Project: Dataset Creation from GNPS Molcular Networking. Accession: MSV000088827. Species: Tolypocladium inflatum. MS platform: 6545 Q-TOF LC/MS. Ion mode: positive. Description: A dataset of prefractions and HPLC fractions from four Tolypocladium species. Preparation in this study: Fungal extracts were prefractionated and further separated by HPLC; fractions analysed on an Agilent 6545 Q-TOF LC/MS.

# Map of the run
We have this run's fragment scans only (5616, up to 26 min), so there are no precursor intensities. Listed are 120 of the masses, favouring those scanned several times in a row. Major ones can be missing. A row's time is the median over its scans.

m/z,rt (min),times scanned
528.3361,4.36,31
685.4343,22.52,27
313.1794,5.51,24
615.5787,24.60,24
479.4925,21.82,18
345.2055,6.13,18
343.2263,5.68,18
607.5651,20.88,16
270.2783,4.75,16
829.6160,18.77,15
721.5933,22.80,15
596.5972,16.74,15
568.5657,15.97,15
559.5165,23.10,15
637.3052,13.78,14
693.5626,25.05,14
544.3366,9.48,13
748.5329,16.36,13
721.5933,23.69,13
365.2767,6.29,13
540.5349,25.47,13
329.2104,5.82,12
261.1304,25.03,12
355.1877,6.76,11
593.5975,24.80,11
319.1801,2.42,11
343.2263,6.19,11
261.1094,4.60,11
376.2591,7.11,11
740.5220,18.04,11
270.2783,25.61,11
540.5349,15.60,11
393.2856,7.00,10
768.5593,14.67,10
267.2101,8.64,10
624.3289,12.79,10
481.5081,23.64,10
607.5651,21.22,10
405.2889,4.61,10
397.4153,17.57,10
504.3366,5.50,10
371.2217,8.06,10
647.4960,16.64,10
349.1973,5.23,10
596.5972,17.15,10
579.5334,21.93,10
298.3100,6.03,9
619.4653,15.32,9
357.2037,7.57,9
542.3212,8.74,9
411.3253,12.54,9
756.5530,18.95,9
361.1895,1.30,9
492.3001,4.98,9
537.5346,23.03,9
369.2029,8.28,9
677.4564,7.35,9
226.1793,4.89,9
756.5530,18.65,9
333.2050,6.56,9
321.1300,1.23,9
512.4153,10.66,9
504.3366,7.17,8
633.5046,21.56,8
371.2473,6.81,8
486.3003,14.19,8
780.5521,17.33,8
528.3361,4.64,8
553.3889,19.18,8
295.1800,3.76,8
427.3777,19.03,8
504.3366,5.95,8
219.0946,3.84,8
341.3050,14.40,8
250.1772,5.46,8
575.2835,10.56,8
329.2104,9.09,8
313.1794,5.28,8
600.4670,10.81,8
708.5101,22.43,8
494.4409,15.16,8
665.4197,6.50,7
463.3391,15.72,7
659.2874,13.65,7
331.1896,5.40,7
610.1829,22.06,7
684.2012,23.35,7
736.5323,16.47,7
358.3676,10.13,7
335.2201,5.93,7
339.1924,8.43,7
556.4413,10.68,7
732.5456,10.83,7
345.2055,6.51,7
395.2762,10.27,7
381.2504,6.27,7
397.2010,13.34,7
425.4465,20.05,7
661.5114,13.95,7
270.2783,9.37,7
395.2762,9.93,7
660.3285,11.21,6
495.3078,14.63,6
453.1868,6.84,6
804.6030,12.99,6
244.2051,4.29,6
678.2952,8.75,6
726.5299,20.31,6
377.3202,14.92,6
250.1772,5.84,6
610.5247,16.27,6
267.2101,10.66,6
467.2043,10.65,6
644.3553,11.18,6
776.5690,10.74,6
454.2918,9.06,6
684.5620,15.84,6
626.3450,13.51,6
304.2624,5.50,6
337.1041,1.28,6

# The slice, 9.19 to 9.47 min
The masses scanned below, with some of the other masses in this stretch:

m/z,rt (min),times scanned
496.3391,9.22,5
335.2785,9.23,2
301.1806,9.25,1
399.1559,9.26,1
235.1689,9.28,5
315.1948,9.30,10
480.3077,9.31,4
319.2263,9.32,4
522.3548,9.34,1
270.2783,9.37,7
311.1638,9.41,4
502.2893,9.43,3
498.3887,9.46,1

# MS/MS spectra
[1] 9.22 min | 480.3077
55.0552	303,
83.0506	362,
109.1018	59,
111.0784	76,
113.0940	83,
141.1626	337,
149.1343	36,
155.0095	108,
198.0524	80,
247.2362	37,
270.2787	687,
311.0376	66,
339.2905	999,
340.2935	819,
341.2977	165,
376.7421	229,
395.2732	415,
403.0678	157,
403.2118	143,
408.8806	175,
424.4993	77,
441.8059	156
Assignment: Fragments are those of a lysophosphatidylethanolamine. Mass fits LPE 18:1, C23H46NO7P, as [M+H]+.
Annotated peaks: 270.2787 = C17H36NO+; 198.0524 = C5H13NO5P+; 155.0095 = C3H8O5P+; 141.1626 = C10H21+; 109.1018 = C8H13+

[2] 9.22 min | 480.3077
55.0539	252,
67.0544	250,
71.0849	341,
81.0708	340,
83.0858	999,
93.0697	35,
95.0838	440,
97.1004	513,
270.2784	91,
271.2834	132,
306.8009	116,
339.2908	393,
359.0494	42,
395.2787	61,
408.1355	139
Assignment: Level 3: LPE 18:1 | C23H46NO7P | [M+H]+.
Annotated peaks: 270.2784 = C17H36NO+; 97.1004 = C7H13+; 83.0858 = C6H11+; 71.0849 = C5H11+; 67.0544 = C5H7+; 55.0539 = C4H7+

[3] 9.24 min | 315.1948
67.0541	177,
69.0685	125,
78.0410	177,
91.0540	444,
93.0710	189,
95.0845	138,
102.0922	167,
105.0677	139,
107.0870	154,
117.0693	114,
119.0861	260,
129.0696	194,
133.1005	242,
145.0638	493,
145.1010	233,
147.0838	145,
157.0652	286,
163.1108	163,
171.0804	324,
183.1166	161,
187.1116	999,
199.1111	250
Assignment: Likely CC(C)c1ccc2c(c1)C(=O)CC1C(C)(C(=O)O)CCCC21C or a close isomer (C20H26O3, [M+H]+). (p = 0.73).
Annotated peaks: 199.1111 = C14H15O+; 187.1116 = C13H15O+; 183.1166 = C14H15+; 171.0804 = C12H11O+; 163.1108 = C11H15O+; 157.0652 = C11H9O+; 145.1010 = C11H13+; 145.0638 = C10H9O+; 133.1005 = C10H13+; 129.0696 = C10H9+; 119.0861 = C9H11+; 117.0693 = C9H9+; 95.0845 = C7H11+; 91.0540 = C7H7+; 67.0541 = C5H7+
Chance of each structure for C20H26O3 [M+H]+: CC(C)c1ccc2c(c1)C(=O)CC1C(C)(C(=O)O)CCCC21C (0.32); CC(C)c1ccc2c(c1)C(=O)CC1C(C)(OC=O)CCCC21C (0.14); CC(C)c1ccc2c(c1)CC(=O)C1C(C)(C(=O)O)CCCC21C (0.08); CC(C)c1c(O)ccc2c1C=CC1C(C)(C(=O)O)CCCC21C (0.04); CC(C)c1cc2c(cc1O)C1(C)CCCC(C)(C=O)C1CC2=O (0.04); not listed (0.38)

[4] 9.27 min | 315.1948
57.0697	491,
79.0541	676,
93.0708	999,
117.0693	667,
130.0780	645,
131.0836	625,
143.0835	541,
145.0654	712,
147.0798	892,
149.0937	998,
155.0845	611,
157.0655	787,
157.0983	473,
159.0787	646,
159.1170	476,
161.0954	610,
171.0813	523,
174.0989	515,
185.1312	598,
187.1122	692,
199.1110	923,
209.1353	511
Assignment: Likely formula C20H26O3 ([M+H]+, ion C20H27O3+).

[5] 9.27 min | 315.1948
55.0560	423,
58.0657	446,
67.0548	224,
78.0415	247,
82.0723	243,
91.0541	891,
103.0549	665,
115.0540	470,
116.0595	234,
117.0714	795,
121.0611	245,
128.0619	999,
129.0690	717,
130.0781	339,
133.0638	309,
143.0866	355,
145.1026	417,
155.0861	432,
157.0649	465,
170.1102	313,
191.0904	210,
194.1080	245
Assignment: The ion is C20H27O3+. (p = 0.98).
Annotated peaks: 194.1080 = C15H14+•; 157.0649 = C11H9O+; 155.0861 = C12H11+; 133.0638 = C9H9O+; 130.0781 = C10H10+•; 129.0690 = C10H9+; 128.0619 = C10H8+•; 115.0540 = C9H7+; 103.0549 = C8H7+; 91.0541 = C7H7+; 67.0548 = C5H7+

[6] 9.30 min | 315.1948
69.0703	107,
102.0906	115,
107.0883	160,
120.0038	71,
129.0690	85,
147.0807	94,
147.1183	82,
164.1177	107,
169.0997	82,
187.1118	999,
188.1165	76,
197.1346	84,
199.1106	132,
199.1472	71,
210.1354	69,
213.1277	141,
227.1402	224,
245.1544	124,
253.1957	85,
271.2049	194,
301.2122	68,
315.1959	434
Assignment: Tentatively CC(C)c1ccc2c(c1)C(=O)CC1C(C)(C(=O)O)CCCC21C or a related isomer (C20H26O3, [M+H]+). (p = 0.57). Likely class: Prenol lipids.
Annotated peaks: 315.1959 = C20H27O3+ precursor; 271.2049 = C19H27O+; 253.1957 = C19H25+; 213.1277 = C15H17O+; 199.1472 = C15H19+; 199.1106 = C14H15O+; 187.1118 = C13H15O+; 147.0807 = C10H11O+; 129.0690 = C10H9+; 69.0703 = C5H9+
Chance of each structure for C20H26O3 [M+H]+: CC(C)c1ccc2c(c1)C(=O)CC1C(C)(C(=O)O)CCCC21C (0.31); not listed (0.69)

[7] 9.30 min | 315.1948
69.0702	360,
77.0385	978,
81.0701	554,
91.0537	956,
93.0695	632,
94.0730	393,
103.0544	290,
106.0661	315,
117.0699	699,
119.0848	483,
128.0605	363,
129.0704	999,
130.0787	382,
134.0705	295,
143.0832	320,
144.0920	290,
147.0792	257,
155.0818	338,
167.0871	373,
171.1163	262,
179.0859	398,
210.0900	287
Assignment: Likely formula C20H26O3 ([M+H]+, ion C20H27O3+). (p = 0.75).
Annotated peaks: 171.1163 = C13H15+; 129.0704 = C10H9+; 119.0848 = C9H11+; 117.0699 = C9H9+; 103.0544 = C8H7+; 93.0695 = C7H9+; 91.0537 = C7H7+; 81.0701 = C6H9+; 77.0385 = C6H5+; 69.0702 = C5H9+

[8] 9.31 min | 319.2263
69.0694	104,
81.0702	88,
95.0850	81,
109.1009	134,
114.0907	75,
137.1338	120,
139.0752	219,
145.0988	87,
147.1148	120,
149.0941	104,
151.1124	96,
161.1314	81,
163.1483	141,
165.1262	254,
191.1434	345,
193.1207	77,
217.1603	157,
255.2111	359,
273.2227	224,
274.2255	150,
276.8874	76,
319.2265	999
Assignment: Likely formula C20H30O3 ([M+H]+, ion C20H31O3+). A better scan would help confirm this. (p = 0.93).
Annotated peaks: 319.2265 = C20H31O3+ precursor; 255.2111 = C19H27+; 191.1434 = C13H19O+; 165.1262 = C11H17O+; 163.1483 = C12H19+; 161.1314 = C12H17+; 151.1124 = C10H15O+; 139.0752 = C8H11O2+; 109.1009 = C8H13+; 95.0850 = C7H11+; 81.0702 = C6H9+; 69.0694 = C5H9+
Chance of each structure for C20H30O3 [M+H]+: Steviol, C=C1CC23CCC4C(C)(C(=O)O)CCCC4(C)C2CCC1(O)C3 (0.14); Galanolactone, CC1(C)CCCC2(C)C1CCC1(CO1)C2CC=C1CCOC1=O (0.03); not listed (0.83)

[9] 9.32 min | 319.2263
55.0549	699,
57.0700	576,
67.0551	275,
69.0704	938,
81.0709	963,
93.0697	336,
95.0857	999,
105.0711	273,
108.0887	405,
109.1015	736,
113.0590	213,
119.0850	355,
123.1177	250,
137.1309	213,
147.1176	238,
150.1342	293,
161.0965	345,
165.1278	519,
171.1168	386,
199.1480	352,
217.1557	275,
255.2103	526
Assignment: Losses from the precursor: CH2O2 + H2O to 255.2103. Fragments with one fitting formula: 171.1168 C13H15+, 119.0850 C9H11+, 109.1015 C8H13+, 95.0857 C7H11+, 93.0697 C7H9+, 57.0700 C4H9+.

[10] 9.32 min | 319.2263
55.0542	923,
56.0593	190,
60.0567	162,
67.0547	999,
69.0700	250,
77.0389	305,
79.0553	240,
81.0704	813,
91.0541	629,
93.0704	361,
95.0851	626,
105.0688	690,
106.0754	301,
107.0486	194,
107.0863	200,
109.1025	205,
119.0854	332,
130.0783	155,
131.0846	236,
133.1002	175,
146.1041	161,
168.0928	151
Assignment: Likely formula C20H30O3 ([M+H]+, ion C20H31O3+). (p = 1.00).
Annotated peaks: 168.0928 = C13H12+•; 133.1002 = C10H13+; 131.0846 = C10H11+; 130.0783 = C10H10+•; 119.0854 = C9H11+; 107.0863 = C8H11+; 107.0486 = C7H7O+; 105.0688 = C8H9+; 95.0851 = C7H11+; 93.0704 = C7H9+; 91.0541 = C7H7+; 81.0704 = C6H9+; 77.0389 = C6H5+; 69.0700 = C5H9+; 67.0547 = C5H7+; 55.0542 = C4H7+
Chance of each structure for C20H30O3 [M+H]+: Steviol, C=C1CC23CCC4C(C)(C(=O)O)CCCC4(C)C2CCC1(O)C3 (0.16); Galanolactone, CC1(C)CCCC2(C)C1CCC1(CO1)C2CC=C1CCOC1=O (0.04); not listed (0.80)

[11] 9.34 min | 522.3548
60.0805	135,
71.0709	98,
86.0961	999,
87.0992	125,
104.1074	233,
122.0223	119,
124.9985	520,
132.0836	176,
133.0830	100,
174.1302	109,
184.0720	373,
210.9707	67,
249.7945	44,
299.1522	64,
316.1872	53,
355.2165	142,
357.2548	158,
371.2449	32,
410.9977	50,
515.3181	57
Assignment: LPC 18:1, C26H52NO7P, [M+H]+; lysophosphatidylcholine by its class-specific fragments.
Annotated peaks: 357.2548 = C20H38O3P+; 316.1872 = C12H31NO6P+; 104.1074 = C5H14NO+; 86.0961 = C5H12N+; 60.0805 = C3H10N+

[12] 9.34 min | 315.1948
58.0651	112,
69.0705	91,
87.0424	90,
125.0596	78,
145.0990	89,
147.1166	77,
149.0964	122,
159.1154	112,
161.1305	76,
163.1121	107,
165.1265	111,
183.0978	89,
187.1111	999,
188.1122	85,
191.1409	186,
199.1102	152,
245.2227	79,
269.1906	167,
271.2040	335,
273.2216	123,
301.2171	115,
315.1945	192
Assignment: Tentatively CC(C)c1ccc2c(c1)C(=O)CC1C(C)(C(=O)O)CCCC21C or a related isomer (C20H26O3, [M+H]+). (p = 0.57).
Annotated peaks: 315.1945 = C20H27O3+ precursor; 269.1906 = C19H25O+; 187.1111 = C13H15O+; 165.1265 = C11H17O+; 163.1121 = C11H15O+; 149.0964 = C10H13O+; 147.1166 = C11H15+; 125.0596 = C7H9O2+; 69.0705 = C5H9+
Chance of each structure for C20H26O3 [M+H]+: CC(C)c1ccc2c(c1)C(=O)CC1C(C)(C(=O)O)CCCC21C (0.13); CC(C)c1ccc2c(c1)C(=O)CC1C(C)(OC=O)CCCC21C (0.06); not listed (0.81)

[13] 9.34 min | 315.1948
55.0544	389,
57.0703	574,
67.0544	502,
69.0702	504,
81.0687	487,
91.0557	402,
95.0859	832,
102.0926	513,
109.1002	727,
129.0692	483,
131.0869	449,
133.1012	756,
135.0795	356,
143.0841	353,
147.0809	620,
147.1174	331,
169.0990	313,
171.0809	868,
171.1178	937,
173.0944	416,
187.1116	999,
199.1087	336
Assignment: Likely formula C20H26O3 ([M+H]+, ion C20H27O3+). (p = 0.77).
Annotated peaks: 187.1116 = C13H15O+; 171.0809 = C12H11O+; 147.1174 = C11H15+; 147.0809 = C10H11O+; 135.0795 = C9H11O+; 133.1012 = C10H13+; 129.0692 = C10H9+; 109.1002 = C8H13+; 95.0859 = C7H11+; 69.0702 = C5H9+; 67.0544 = C5H7+; 57.0703 = C4H9+; 55.0544 = C4H7+
Chance of each structure for C20H26O3 [M+H]+: CC(C)c1ccc2c(c1)C(=O)CC1C(C)(C(=O)O)CCCC21C (0.18); not listed (0.82)

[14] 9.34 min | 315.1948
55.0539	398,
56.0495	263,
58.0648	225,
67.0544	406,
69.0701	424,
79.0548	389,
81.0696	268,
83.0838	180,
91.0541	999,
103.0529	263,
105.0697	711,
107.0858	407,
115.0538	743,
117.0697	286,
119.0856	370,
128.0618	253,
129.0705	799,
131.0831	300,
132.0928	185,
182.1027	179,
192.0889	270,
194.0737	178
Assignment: Likely formula C20H26O3 ([M+H]+, ion C20H27O3+). (p = 0.83).
Annotated peaks: 132.0928 = C10H12+•; 129.0705 = C10H9+; 128.0618 = C10H8+•; 119.0856 = C9H11+; 117.0697 = C9H9+; 115.0538 = C9H7+; 107.0858 = C8H11+; 105.0697 = C8H9+; 91.0541 = C7H7+; 81.0696 = C6H9+; 79.0548 = C6H7+; 69.0701 = C5H9+; 67.0544 = C5H7+; 55.0539 = C4H7+

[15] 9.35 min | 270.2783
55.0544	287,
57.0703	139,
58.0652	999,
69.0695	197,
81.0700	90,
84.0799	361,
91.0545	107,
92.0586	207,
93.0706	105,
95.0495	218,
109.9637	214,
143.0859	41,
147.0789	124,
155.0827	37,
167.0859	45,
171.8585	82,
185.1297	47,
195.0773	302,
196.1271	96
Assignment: The ion is C17H36NO+. A better scan would help confirm this. (p = 0.92).
Annotated peaks: 93.0706 = C7H9+; 84.0799 = C5H10N+; 81.0700 = C6H9+; 69.0695 = C5H9+; 58.0652 = C3H8N+; 57.0703 = C4H9+; 55.0544 = C4H7+

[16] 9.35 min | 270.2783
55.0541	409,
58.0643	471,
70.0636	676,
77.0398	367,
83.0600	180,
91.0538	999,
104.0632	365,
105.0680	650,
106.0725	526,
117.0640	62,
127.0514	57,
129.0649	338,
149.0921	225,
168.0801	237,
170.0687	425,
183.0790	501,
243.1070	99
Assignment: The ion is C17H36NO+. A better scan would help confirm this.

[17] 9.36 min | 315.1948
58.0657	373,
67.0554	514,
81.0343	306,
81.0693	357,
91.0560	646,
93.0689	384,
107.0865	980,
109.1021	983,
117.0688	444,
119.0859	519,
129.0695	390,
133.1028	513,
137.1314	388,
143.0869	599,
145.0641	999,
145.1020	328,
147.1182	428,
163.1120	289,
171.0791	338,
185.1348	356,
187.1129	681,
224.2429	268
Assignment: The ion is C20H27O3+.

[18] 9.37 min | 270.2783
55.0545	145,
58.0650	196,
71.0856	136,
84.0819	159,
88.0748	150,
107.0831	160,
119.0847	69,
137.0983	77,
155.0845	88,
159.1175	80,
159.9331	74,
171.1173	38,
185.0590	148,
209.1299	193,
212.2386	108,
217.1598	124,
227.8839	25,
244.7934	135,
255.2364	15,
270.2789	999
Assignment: The ion is C17H36NO+. A better scan would help confirm this.

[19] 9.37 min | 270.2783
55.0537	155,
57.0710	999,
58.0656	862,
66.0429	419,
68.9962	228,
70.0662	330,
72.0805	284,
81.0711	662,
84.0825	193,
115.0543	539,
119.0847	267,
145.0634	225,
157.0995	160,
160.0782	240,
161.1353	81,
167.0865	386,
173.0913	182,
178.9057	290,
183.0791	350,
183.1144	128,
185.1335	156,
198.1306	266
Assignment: The ion is C17H36NO+. A better scan would help confirm this.

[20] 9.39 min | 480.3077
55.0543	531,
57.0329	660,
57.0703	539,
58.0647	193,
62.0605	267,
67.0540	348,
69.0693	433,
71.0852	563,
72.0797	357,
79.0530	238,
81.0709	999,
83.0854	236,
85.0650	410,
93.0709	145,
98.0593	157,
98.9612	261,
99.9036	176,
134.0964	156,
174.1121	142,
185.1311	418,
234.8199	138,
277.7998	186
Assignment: Likely formula C23H46NO7P ([M+H]+, ion C23H47NO7P+). (p = 0.74).
Annotated peaks: 174.1121 = C8H16NO3+; 134.0964 = C9H12N+; 98.0593 = C5H8NO+; 85.0650 = C5H9O+; 83.0854 = C6H11+; 72.0797 = C4H10N+; 71.0852 = C5H11+; 69.0693 = C5H9+; 67.0540 = C5H7+; 62.0605 = C2H8NO+; 58.0647 = C3H8N+; 57.0703 = C4H9+; 57.0329 = C3H5O+; 55.0543 = C4H7+

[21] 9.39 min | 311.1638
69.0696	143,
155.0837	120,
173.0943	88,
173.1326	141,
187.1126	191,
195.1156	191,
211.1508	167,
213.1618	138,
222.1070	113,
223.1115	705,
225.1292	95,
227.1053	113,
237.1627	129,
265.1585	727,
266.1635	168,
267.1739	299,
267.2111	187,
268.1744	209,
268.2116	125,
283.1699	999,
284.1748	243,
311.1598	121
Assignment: The ion is C20H23O3+. (p = 0.97).
Annotated peaks: 283.1699 = C19H23O2+; 267.1739 = C19H23O+; 265.1585 = C19H21O+; 237.1627 = C18H21+; 223.1115 = C16H15O+; 195.1156 = C15H15+; 173.1326 = C13H17+; 69.0696 = C5H9+

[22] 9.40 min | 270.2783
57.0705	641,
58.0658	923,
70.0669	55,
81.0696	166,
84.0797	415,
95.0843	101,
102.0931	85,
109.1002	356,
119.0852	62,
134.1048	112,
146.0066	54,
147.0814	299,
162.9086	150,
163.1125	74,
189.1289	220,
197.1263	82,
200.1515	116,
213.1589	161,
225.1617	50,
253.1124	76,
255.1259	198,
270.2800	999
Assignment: The ion is C17H36NO+. A better scan would help confirm this. (p = 0.98).
Annotated peaks: 270.2800 = C17H36NO+ precursor; 109.1002 = C8H13+; 84.0797 = C5H10N+; 81.0696 = C6H9+; 58.0658 = C3H8N+; 57.0705 = C4H9+

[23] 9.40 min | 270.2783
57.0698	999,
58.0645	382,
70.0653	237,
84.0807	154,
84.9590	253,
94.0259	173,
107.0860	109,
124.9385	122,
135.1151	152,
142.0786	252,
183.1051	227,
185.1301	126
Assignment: The ion is C17H36NO+. A better scan would help confirm this. (p = 0.92).
Annotated peaks: 107.0860 = C8H11+; 84.0807 = C5H10N+; 70.0653 = C4H8N+; 58.0645 = C3H8N+; 57.0698 = C4H9+

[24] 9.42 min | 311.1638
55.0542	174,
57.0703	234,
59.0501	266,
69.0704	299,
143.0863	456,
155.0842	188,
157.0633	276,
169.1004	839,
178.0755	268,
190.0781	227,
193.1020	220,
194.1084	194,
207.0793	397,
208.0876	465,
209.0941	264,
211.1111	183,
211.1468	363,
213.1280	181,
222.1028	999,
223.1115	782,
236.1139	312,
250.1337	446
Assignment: The ion is C20H23O3+. (p = 0.98).
Annotated peaks: 223.1115 = C16H15O+; 222.1028 = C16H14O+•; 213.1280 = C15H17O+; 211.1111 = C15H15O+; 208.0876 = C15H12O+•; 207.0793 = C15H11O+; 194.1084 = C15H14+•; 190.0781 = C15H10+•; 169.1004 = C13H13+; 143.0863 = C11H11+; 69.0704 = C5H9+; 57.0703 = C4H9+; 55.0542 = C4H7+

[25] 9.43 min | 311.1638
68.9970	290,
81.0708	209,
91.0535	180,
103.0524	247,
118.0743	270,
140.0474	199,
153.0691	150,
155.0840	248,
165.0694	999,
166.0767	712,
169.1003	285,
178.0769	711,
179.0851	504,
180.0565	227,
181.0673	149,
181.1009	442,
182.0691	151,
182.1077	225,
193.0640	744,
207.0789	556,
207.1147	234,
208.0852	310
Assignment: The ion is C20H23O3+. (p = 0.92).
Annotated peaks: 193.0640 = C14H9O+; 181.1009 = C14H13+; 180.0565 = C13H8O+•; 179.0851 = C14H11+; 178.0769 = C14H10+•; 169.1003 = C13H13+; 166.0767 = C13H10+•; 165.0694 = C13H9+; 153.0691 = C12H9+; 140.0474 = C7H8O3+•; 91.0535 = C7H7+; 68.9970 = C3HO2+

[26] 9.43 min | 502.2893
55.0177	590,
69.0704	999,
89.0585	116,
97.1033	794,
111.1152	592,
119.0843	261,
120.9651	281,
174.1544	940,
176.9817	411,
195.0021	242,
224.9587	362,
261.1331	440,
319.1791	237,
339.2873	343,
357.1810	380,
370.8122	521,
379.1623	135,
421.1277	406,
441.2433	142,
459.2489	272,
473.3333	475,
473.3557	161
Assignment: The ion is C23H46NNaO7P+. A better scan would help confirm this.

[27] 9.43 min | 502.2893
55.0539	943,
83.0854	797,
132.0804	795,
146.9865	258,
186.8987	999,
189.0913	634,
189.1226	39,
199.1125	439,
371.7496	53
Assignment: The ion is C23H46NNaO7P+. (p = 0.92). Likely class: Glycerophospholipids. A better scan would help confirm this.
Annotated peaks: 189.0913 = C12H13O2+; 132.0804 = C9H10N+; 83.0854 = C6H11+; 55.0539 = C4H7+

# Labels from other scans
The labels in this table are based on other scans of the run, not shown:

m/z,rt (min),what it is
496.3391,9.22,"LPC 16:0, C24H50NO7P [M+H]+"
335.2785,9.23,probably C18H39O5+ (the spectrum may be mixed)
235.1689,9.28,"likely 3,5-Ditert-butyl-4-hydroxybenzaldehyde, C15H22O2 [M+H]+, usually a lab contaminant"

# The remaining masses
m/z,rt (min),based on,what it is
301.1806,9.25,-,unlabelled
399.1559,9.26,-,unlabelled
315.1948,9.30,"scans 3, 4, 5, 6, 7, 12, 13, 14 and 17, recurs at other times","likely CC(C)c1ccc2c(c1)C(=O)CC1C(C)(C(=O)O)CCCC21C or an isomer, C20H26O3 [M+H]+ (perhaps background, or a peak's tail)"
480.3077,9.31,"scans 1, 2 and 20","LPE 18:1, C23H46NO7P [M+H]+"
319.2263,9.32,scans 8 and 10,probably C20H30O3 [M+H]+
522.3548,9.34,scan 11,"LPC 18:1, C26H52NO7P [M+H]+"
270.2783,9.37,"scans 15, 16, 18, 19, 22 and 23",probably C17H36NO+
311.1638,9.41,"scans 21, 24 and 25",C20H23O3+
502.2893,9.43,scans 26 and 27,probably C23H46NNaO7P+
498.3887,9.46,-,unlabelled